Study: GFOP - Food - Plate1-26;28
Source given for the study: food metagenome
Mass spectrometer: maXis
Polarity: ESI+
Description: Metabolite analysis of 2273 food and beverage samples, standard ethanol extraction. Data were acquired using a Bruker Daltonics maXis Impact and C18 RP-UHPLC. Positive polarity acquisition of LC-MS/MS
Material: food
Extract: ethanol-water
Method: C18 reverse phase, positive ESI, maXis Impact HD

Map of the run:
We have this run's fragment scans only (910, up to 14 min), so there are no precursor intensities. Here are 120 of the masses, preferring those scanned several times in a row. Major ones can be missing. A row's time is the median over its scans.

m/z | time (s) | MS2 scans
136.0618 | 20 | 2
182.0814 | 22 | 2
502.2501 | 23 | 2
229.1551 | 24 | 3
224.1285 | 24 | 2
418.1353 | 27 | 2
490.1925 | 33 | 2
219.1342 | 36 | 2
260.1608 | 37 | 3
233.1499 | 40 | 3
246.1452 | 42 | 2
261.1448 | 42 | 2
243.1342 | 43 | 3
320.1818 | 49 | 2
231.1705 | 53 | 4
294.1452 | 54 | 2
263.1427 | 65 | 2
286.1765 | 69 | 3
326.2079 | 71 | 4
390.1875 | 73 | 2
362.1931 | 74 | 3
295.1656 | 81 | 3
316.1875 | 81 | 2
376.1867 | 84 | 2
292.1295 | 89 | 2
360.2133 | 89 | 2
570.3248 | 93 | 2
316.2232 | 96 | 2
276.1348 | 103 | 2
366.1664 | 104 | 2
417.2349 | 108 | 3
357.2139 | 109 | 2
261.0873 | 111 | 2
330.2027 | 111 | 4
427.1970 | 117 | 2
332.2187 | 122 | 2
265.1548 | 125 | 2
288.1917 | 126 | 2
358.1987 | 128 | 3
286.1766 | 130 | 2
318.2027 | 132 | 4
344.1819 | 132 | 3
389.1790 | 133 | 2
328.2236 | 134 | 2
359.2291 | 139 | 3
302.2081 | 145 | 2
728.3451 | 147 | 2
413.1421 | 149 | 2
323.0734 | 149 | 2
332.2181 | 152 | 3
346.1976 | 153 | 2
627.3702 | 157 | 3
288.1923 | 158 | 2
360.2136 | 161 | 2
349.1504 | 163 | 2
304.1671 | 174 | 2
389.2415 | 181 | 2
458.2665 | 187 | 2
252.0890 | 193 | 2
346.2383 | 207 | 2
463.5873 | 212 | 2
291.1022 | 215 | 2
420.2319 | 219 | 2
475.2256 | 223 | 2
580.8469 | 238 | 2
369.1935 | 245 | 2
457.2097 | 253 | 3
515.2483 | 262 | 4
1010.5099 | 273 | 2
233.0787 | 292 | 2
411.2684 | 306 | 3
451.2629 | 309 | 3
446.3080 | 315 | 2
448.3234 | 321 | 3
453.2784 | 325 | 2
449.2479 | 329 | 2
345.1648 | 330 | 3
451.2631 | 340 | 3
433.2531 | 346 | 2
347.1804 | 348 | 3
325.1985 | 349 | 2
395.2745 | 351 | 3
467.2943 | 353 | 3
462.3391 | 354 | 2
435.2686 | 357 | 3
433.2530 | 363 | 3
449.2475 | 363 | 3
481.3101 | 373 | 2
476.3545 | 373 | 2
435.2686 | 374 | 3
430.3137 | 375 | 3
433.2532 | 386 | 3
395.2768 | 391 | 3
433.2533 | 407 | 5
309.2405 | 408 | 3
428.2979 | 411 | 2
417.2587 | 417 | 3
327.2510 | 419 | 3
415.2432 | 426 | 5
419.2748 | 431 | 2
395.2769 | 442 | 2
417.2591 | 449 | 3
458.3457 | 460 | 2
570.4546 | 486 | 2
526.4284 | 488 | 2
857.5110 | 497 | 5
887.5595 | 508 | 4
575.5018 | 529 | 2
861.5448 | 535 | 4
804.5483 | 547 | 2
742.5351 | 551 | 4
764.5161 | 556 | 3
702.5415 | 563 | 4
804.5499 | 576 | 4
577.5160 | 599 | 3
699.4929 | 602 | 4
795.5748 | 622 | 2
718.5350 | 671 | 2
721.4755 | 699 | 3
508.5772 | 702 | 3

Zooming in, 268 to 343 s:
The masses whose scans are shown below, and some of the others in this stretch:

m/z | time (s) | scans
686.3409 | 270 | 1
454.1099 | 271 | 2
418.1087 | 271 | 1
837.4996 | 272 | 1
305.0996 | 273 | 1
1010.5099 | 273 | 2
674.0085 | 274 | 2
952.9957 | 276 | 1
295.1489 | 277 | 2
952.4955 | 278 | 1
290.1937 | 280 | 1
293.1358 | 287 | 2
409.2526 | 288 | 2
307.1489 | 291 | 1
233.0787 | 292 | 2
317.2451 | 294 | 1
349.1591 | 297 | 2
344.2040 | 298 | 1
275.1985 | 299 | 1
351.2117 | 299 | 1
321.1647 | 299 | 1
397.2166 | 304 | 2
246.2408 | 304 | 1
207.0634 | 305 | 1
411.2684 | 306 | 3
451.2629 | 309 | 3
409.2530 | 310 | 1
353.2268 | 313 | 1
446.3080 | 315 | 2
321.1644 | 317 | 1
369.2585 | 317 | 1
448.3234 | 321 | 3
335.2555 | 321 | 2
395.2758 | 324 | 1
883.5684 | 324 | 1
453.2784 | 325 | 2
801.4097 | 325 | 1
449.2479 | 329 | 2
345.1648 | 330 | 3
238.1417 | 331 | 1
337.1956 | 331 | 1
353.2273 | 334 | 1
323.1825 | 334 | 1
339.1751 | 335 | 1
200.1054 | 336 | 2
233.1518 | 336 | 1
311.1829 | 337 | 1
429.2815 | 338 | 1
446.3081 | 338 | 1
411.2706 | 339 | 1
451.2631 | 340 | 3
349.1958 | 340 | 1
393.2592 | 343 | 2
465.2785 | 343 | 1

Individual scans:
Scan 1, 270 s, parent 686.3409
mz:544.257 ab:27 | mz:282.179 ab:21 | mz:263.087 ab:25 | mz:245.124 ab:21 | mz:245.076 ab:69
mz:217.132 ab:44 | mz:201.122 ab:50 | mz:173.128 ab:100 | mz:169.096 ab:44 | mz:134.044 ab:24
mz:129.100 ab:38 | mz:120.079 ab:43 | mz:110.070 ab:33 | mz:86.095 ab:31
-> Low-mass fragments fit 86.095 C5H12N+. Possible markers: 86.095 (leucine or isoleucine immonium).

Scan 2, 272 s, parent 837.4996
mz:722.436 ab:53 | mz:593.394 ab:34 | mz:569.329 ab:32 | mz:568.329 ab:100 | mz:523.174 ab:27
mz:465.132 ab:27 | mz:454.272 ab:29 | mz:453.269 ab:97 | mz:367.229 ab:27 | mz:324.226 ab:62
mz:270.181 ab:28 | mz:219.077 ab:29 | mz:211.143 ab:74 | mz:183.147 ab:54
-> Unassigned.

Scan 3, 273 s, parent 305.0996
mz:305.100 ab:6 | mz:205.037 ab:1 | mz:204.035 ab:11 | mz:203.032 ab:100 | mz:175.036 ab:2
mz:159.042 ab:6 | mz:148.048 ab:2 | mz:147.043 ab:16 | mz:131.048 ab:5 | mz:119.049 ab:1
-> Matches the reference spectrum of Oxypeucedanin. Formula C16H16O6, ion [M+H]+, structure CC(C)(O)C(O)COc1c2ccoc2cc2oc(=O)ccc12.
Annotated peaks:
  m/z 119.049 C8H7O+
  m/z 131.048 C9H7O+
  m/z 147.043 C9H7O2+
  m/z 159.042 C10H7O2+
  m/z 203.032 C11H7O4+
  m/z 305.100 C16H17O6+ (precursor)

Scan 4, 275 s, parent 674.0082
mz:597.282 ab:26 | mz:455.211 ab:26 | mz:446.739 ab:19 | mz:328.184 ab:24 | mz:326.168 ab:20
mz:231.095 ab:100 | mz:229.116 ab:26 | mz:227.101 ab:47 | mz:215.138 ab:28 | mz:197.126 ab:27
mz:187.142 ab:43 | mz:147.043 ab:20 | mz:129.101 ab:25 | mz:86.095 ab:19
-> Low-mass fragments fit 86.095 C5H12N+. Possible markers: 86.095 (leucine or isoleucine immonium).

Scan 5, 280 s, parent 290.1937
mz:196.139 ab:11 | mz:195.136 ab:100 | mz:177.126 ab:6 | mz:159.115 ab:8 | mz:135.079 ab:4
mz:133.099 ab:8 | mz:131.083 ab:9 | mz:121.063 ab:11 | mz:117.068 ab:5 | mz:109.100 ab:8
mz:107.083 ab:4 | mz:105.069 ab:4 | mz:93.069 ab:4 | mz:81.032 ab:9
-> Candidate ion formulas, none certain: C14H28NO5+, score 0.13.

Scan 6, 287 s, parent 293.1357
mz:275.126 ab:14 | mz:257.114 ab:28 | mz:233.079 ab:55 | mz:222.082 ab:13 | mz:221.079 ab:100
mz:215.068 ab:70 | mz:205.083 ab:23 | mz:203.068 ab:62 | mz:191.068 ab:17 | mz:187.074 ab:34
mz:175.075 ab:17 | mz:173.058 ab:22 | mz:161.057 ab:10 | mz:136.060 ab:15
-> Ion formula C16H21O5+; adduct and structure open.
Candidates for C16H20O5 [M+H]+, with the chance of each:
  0.15 Coriandrone B, COc1cc2c(c3c1CC(O)C(C)(C)O3)C(=O)OC(C)C2
  0.07 C=C(C)C(O)Cc1c(OC)cc2c(c1O)C(=O)OC(C)C2
  0.05 COc1cc2c(c(O)c1CC1OC1(C)C)C(=O)OC(C)C2 (in silico)
  0.05 Coriandrone A, COc1cc2c(c3c1CC(C(C)(C)O)O3)C(=O)OC(C)C2
  0.68 none of these
Annotated peaks:
  m/z 173.058 C11H9O2+
  m/z 175.075 C11H11O2+
  m/z 187.074 C12H11O2+
  m/z 191.068 C11H11O3+
  m/z 203.068 C12H11O3+
  m/z 215.068 C13H11O3+
  m/z 221.079 C12H13O4+
  m/z 233.079 C13H13O4+
  m/z 257.114 C16H17O3+
  m/z 275.126 C16H19O4+

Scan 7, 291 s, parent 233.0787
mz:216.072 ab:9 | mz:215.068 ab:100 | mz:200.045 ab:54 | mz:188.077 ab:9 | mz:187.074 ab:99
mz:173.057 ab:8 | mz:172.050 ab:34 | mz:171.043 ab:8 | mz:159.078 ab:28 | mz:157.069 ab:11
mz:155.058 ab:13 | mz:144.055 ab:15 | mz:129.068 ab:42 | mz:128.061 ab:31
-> Ion C13H13O4+, likely [M+H]+ of C13H12O4; structure open.
Candidates for C13H12O4 [M+H]+, with the chance of each:
  0.26 Dihydrocoriandrin, COc1c2c(cc3occc13)CC(C)OC2=O
  0.74 none of these
Annotated peaks:
  m/z 129.068 C10H9+
  m/z 159.078 C11H11O+
  m/z 171.043 C11H7O2+
  m/z 187.074 C12H11O2+
  m/z 215.068 C13H11O3+

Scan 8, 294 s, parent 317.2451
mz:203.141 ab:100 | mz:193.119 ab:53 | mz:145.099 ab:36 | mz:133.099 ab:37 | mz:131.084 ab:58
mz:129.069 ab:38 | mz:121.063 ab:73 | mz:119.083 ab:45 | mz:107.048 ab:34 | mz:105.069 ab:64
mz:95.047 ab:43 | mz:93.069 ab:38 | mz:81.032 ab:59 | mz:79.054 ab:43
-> Ion formula C21H33O2+; adduct and structure open.
Annotated peaks:
  m/z 79.054 C6H7+
  m/z 81.032 C5H5O+
  m/z 93.069 C7H9+
  m/z 105.069 C8H9+
  m/z 107.048 C7H7O+
  m/z 121.063 C8H9O+
  m/z 129.069 C10H9+
  m/z 131.084 C10H11+
  m/z 133.099 C10H13+
  m/z 203.141 C14H19O+

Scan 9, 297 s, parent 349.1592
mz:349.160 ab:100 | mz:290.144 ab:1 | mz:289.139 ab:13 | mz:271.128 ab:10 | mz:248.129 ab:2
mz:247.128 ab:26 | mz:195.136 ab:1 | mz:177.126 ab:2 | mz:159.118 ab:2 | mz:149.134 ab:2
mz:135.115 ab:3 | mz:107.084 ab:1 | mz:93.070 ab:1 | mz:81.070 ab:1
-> Ion C17H26NaO6+, likely [M+Na]+ of C17H26O6; structure open. Another ion of the same compound would help confirm this.
Annotated peaks:
  m/z 81.070 C6H9+
  m/z 93.070 C7H9+
  m/z 149.134 C11H17+
  m/z 159.118 C12H15+
  m/z 247.128 C13H20NaO3+
  m/z 271.128 C15H20NaO3+
  m/z 289.139 C15H22NaO4+
  m/z 349.160 C17H26NaO6+ (precursor)

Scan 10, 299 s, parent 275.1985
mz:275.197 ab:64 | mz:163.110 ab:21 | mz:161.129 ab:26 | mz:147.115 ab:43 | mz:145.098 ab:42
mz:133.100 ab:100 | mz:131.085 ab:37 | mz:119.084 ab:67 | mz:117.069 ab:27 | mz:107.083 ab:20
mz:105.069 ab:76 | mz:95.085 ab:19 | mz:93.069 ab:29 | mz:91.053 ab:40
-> Ion formula C18H27O2+; adduct and structure open.
Annotated peaks:
  m/z 91.053 C7H7+
  m/z 93.069 C7H9+
  m/z 95.085 C7H11+
  m/z 105.069 C8H9+
  m/z 117.069 C9H9+
  m/z 119.084 C9H11+
  m/z 131.085 C10H11+
  m/z 133.100 C10H13+
  m/z 147.115 C11H15+
  m/z 163.110 C11H15O+
  m/z 275.197 C18H27O2+ (precursor)

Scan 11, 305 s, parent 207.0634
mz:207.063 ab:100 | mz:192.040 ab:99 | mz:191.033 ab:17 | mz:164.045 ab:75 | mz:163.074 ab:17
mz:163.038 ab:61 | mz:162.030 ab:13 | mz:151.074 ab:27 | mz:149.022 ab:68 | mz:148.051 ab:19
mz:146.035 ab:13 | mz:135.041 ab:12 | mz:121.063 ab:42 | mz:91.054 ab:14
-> [M+H]+, C11H10O4, COc1cc(OC)c2ccc(=O)oc2c1, Citropten [level 2].
Annotated peaks:
  m/z 121.063 C8H9O+
  m/z 149.022 C8H5O3+
  m/z 151.074 C9H11O2+
  m/z 163.038 C9H7O3+
  m/z 163.074 C10H11O2+
  m/z 191.033 C10H7O4+
  m/z 207.063 C11H11O4+ (precursor)

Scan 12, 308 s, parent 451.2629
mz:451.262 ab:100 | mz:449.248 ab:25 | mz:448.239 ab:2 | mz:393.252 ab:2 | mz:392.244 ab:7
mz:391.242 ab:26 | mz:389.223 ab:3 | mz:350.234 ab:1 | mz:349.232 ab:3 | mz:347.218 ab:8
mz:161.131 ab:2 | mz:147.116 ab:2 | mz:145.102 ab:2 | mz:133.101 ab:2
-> Ion C23H40NaO7+, likely [M+Na]+ of C23H40O7; structure open.
Annotated peaks:
  m/z 133.101 C10H13+
  m/z 145.102 C11H13+
  m/z 349.232 C19H34NaO4+
  m/z 391.242 C21H36NaO5+
  m/z 451.262 C23H40NaO7+ (precursor)

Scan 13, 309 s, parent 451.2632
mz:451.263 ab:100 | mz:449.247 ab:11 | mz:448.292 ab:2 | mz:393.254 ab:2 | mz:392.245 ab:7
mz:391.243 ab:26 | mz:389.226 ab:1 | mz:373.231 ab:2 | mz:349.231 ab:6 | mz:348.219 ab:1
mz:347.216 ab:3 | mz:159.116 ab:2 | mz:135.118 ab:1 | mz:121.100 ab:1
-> Ion C23H40NaO7+, likely [M+Na]+ of C23H40O7; structure open.
Annotated peaks:
  m/z 135.118 C10H15+
  m/z 159.116 C12H15+
  m/z 347.216 C19H32NaO4+
  m/z 349.231 C19H34NaO4+
  m/z 373.231 C21H34NaO4+
  m/z 389.226 C21H34NaO5+
  m/z 391.243 C21H36NaO5+
  m/z 451.263 C23H40NaO7+ (precursor)

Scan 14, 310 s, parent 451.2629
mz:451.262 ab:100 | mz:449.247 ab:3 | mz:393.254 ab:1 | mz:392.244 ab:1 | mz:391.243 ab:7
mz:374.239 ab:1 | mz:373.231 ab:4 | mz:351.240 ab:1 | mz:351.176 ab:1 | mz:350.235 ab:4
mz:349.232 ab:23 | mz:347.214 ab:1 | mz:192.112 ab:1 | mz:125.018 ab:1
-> Ion C23H40NaO7+, likely [M+Na]+ of C23H40O7; structure open.
Annotated peaks:
  m/z 349.232 C19H34NaO4+
  m/z 351.176 C17H28NaO6+
  m/z 373.231 C21H34NaO4+
  m/z 391.243 C21H36NaO5+
  m/z 451.262 C23H40NaO7+ (precursor)

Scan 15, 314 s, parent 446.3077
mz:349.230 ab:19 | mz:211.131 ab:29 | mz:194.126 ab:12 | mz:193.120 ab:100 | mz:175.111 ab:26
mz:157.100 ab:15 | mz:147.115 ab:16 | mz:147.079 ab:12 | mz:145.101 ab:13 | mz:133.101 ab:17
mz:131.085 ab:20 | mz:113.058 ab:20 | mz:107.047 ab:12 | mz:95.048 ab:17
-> Best ion formula, uncertain: C23H44NO7+. Another ion of the same compound would help confirm this.
Annotated peaks:
  m/z 95.048 C6H7O+
  m/z 107.047 C7H7O+
  m/z 113.058 C6H9O2+
  m/z 131.085 C10H11+
  m/z 133.101 C10H13+
  m/z 145.101 C11H13+
  m/z 147.079 C10H11O+
  m/z 147.115 C11H15+
  m/z 157.100 C12H13+
  m/z 175.111 C12H15O+
  m/z 193.120 C12H17O2+
  m/z 211.131 C12H19O3+

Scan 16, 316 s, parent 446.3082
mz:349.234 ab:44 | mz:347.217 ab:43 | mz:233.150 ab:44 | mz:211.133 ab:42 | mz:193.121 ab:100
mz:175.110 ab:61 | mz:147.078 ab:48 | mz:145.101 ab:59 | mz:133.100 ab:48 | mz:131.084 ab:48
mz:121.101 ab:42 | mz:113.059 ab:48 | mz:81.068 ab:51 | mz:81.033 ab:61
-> Best ion formula, uncertain: C23H44NO7+.
Annotated peaks:
  m/z 81.033 C5H5O+
  m/z 81.068 C6H9+
  m/z 113.059 C6H9O2+
  m/z 121.101 C9H13+
  m/z 131.084 C10H11+
  m/z 133.100 C10H13+
  m/z 145.101 C11H13+
  m/z 175.110 C12H15O+
  m/z 193.121 C12H17O2+
  m/z 211.133 C12H19O3+
  m/z 349.234 C21H33O4+

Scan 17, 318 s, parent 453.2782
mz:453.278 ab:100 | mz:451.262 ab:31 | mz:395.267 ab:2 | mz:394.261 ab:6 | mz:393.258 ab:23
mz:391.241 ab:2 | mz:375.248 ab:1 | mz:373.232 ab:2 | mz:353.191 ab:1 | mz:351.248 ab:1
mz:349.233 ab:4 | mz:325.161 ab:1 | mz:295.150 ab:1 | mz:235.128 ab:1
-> Ion C23H42NaO7+, likely [M+Na]+ of C23H42O7; structure open.

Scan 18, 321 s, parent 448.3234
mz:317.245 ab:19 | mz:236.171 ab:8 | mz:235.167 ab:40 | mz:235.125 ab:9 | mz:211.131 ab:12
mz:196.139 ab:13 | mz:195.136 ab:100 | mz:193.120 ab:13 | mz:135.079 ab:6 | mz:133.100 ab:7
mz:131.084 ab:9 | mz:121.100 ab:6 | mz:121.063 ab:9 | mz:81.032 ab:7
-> Elutes with scan 17, and the two masses fit one molecule, C23H42O7, as [M+Na]+ there and [M+NH4]+ here. That would make the ion C23H46NO7+.
Annotated peaks:
  m/z 81.032 C5H5O+
  m/z 121.063 C8H9O+
  m/z 121.100 C9H13+
  m/z 131.084 C10H11+
  m/z 133.100 C10H13+
  m/z 135.079 C9H11O+
  m/z 193.120 C12H17O2+
  m/z 195.136 C12H19O2+
  m/z 211.131 C12H19O3+
  m/z 235.167 C15H23O2+
  m/z 317.245 C21H33O2+

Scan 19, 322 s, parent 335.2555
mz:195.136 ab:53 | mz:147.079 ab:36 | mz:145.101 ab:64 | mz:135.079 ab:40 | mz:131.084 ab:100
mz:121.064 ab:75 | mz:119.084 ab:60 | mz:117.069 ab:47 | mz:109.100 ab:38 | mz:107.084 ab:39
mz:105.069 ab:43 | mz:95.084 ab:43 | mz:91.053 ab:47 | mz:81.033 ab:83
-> Ion formula C21H35O3+; adduct and structure open.
Annotated peaks:
  m/z 81.033 C5H5O+
  m/z 91.053 C7H7+
  m/z 95.084 C7H11+
  m/z 105.069 C8H9+
  m/z 107.084 C8H11+
  m/z 109.100 C8H13+
  m/z 117.069 C9H9+
  m/z 119.084 C9H11+
  m/z 121.064 C8H9O+
  m/z 131.084 C10H11+
  m/z 135.079 C9H11O+
  m/z 145.101 C11H13+
  m/z 147.079 C10H11O+
  m/z 195.136 C12H19O2+

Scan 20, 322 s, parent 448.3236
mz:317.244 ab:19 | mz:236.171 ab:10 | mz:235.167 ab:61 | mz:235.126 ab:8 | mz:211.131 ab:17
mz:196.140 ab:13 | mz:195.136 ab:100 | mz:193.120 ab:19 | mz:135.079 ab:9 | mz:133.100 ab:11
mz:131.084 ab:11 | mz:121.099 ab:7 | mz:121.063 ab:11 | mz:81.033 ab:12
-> Appears at about the same time as scan 17, and together they fit one molecule, C23H42O7, as [M+Na]+ there and [M+NH4]+ here. The ion is then C23H46NO7+.
Annotated peaks:
  m/z 81.033 C5H5O+
  m/z 121.063 C8H9O+
  m/z 121.099 C9H13+
  m/z 131.084 C10H11+
  m/z 133.100 C10H13+
  m/z 135.079 C9H11O+
  m/z 193.120 C12H17O2+
  m/z 195.136 C12H19O2+
  m/z 211.131 C12H19O3+
  m/z 235.167 C15H23O2+
  m/z 317.244 C21H33O2+

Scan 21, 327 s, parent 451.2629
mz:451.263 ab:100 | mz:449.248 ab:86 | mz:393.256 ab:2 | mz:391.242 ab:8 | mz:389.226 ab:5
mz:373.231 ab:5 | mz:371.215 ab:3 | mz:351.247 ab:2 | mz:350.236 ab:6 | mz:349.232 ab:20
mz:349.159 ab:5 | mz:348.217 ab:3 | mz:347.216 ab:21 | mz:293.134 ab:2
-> Candidate ion formulas, none certain: C24H39N2O4S+, score 0.16.

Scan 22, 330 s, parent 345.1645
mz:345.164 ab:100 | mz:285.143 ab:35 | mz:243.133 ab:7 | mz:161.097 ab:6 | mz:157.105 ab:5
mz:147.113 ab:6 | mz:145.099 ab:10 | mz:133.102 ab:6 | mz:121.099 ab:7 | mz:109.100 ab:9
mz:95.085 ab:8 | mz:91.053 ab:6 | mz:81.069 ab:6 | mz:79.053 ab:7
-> Precursor loses C2H4O2 to 285.143. Candidate ion formulas, none certain: C15H25N2O7+, score 0.23.

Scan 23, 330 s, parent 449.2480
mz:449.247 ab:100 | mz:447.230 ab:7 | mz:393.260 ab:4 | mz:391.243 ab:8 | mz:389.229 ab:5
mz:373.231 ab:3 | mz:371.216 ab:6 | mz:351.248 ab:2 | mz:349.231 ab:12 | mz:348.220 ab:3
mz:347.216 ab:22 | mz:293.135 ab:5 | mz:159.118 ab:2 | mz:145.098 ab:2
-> Precursor loses C2H4O2 to 389.229. Candidate ion formulas, none certain: C20H37N2O9+, score 0.25.

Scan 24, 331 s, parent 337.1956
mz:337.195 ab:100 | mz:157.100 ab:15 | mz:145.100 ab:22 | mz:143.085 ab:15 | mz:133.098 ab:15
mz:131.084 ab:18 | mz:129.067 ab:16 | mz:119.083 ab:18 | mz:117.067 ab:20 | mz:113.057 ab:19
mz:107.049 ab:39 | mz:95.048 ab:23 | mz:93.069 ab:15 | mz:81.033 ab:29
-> Candidate ion formulas, none certain: C14H29N2O7+, score 0.13.

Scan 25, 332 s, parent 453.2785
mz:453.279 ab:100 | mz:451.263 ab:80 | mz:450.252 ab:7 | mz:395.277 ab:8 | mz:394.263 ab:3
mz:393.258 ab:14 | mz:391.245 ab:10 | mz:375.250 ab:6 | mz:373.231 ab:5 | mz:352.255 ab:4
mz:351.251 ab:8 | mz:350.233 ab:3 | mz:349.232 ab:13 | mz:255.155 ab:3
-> Ion C23H42NaO7+, likely [M+Na]+ of C23H42O7; structure open.

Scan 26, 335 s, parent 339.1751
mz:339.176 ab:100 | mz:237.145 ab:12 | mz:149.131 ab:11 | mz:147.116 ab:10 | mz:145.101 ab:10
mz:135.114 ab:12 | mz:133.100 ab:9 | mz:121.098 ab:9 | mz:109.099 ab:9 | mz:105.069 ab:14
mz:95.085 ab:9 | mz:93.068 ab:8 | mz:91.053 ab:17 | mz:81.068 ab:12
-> Best ion formula, uncertain: C16H28NaO6+. This spectrum alone may not be enough to confirm it.
Annotated peaks:
  m/z 145.101 C11H13+
  m/z 237.145 C12H22NaO3+
  m/z 339.176 C16H28NaO6+ (precursor)

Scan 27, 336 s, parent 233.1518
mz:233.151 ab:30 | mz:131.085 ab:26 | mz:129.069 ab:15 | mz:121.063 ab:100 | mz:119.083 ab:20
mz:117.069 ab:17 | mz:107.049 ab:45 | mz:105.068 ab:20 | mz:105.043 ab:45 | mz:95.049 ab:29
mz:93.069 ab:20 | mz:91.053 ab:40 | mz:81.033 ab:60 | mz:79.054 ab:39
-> Ion formula C15H21O2+; adduct and structure open.
Annotated peaks:
  m/z 79.054 C6H7+
  m/z 81.033 C5H5O+
  m/z 91.053 C7H7+
  m/z 93.069 C7H9+
  m/z 95.049 C6H7O+
  m/z 105.068 C8H9+
  m/z 107.049 C7H7O+
  m/z 117.069 C9H9+
  m/z 119.083 C9H11+
  m/z 121.063 C8H9O+
  m/z 129.069 C10H9+
  m/z 131.085 C10H11+
  m/z 233.151 C15H21O2+ (precursor)

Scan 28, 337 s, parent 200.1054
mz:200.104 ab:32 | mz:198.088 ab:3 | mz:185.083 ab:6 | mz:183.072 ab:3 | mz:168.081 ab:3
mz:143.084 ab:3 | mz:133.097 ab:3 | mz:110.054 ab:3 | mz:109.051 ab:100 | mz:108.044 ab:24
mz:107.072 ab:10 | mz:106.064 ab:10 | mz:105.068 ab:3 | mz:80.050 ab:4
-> [M+H]+ of C13H13NO; a weak lead is 3-(4-methylanilino)phenol, Cc1ccc(Nc2cccc(O)c2)cc1 or something close to it.
Annotated peaks:
  m/z 106.064 C7H8N+
  m/z 108.044 C6H6NO+
  m/z 200.104 C13H14NO+ (precursor)

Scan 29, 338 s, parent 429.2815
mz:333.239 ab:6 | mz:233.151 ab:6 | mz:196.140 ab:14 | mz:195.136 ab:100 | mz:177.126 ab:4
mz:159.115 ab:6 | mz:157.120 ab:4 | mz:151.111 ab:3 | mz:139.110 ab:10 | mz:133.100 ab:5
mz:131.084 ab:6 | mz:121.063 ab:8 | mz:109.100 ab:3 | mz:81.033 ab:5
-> Candidate ion formulas, none certain: C23H41O7+, score 0.14.

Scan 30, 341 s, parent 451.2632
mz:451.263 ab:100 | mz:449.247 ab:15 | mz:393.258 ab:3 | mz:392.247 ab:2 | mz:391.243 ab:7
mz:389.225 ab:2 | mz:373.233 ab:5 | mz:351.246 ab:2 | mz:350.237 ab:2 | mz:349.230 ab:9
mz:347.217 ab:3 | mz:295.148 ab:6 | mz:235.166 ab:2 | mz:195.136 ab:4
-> Best ion formula, uncertain: C23H40NaO7+.
Annotated peaks:
  m/z 295.148 C14H24NaO5+
  m/z 349.230 C19H34NaO4+
  m/z 351.246 C19H36NaO4+
  m/z 389.225 C21H34NaO5+
  m/z 391.243 C21H36NaO5+
  m/z 393.258 C21H38NaO5+
  m/z 451.263 C23H40NaO7+ (precursor)

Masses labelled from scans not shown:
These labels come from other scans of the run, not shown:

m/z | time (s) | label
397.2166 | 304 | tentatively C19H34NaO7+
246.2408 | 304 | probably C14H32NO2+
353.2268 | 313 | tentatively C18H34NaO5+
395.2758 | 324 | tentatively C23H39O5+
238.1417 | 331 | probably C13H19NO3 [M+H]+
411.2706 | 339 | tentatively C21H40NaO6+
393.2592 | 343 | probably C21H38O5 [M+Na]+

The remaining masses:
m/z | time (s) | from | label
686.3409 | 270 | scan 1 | unknown
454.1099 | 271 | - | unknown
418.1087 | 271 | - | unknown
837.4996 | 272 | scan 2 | unknown
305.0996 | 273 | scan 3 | putatively Oxypeucedanin, C16H16O6 [M+H]+
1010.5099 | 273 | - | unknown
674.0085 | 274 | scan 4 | unknown
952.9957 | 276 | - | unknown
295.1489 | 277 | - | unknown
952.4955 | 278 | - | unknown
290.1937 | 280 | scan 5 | unknown
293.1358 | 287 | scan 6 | C16H21O5+
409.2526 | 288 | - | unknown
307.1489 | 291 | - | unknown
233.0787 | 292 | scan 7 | probably C13H12O4 [M+H]+
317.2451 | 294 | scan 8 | C21H33O2+
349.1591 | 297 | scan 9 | probably C17H26O6 [M+Na]+
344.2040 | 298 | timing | probably [M+NH4]+ of the molecule that gives 349.1591 (C17H26O6)
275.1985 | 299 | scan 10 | C18H27O2+
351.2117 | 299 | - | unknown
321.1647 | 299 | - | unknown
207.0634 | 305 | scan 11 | putatively Citropten, C11H10O4 [M+H]+
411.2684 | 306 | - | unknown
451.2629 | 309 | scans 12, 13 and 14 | probably C23H40O7 [M+Na]+
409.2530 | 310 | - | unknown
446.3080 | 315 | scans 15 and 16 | tentatively C23H44NO7+
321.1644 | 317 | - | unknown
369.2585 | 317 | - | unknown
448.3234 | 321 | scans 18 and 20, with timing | probably [M+NH4]+ of the molecule that gives 453.2784 (C23H42O7)
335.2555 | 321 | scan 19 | C21H35O3+
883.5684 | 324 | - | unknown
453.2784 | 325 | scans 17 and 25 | probably C23H42O7 [M+Na]+
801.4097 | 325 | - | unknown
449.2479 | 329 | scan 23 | unknown
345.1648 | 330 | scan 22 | unknown
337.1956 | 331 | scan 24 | unknown
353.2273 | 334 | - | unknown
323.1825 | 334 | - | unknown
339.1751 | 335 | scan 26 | tentatively C16H28NaO6+
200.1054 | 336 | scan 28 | tentatively 3-(4-methylanilino)phenol or an isomer, C13H13NO [M+H]+
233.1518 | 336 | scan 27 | C15H21O2+
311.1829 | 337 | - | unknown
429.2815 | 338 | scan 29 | unknown
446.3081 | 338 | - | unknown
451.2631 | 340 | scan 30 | tentatively C23H40NaO7+
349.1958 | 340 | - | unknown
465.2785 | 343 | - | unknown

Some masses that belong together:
- At 297 s, 2 masses probably come from one molecule, C17H26O6: 349.1591 [M+Na]+ and 344.2040 [M+NH4]+.
- At 325 s, 2 masses probably come from one molecule, C23H42O7: 453.2784 [M+Na]+ and 448.3234 [M+NH4]+.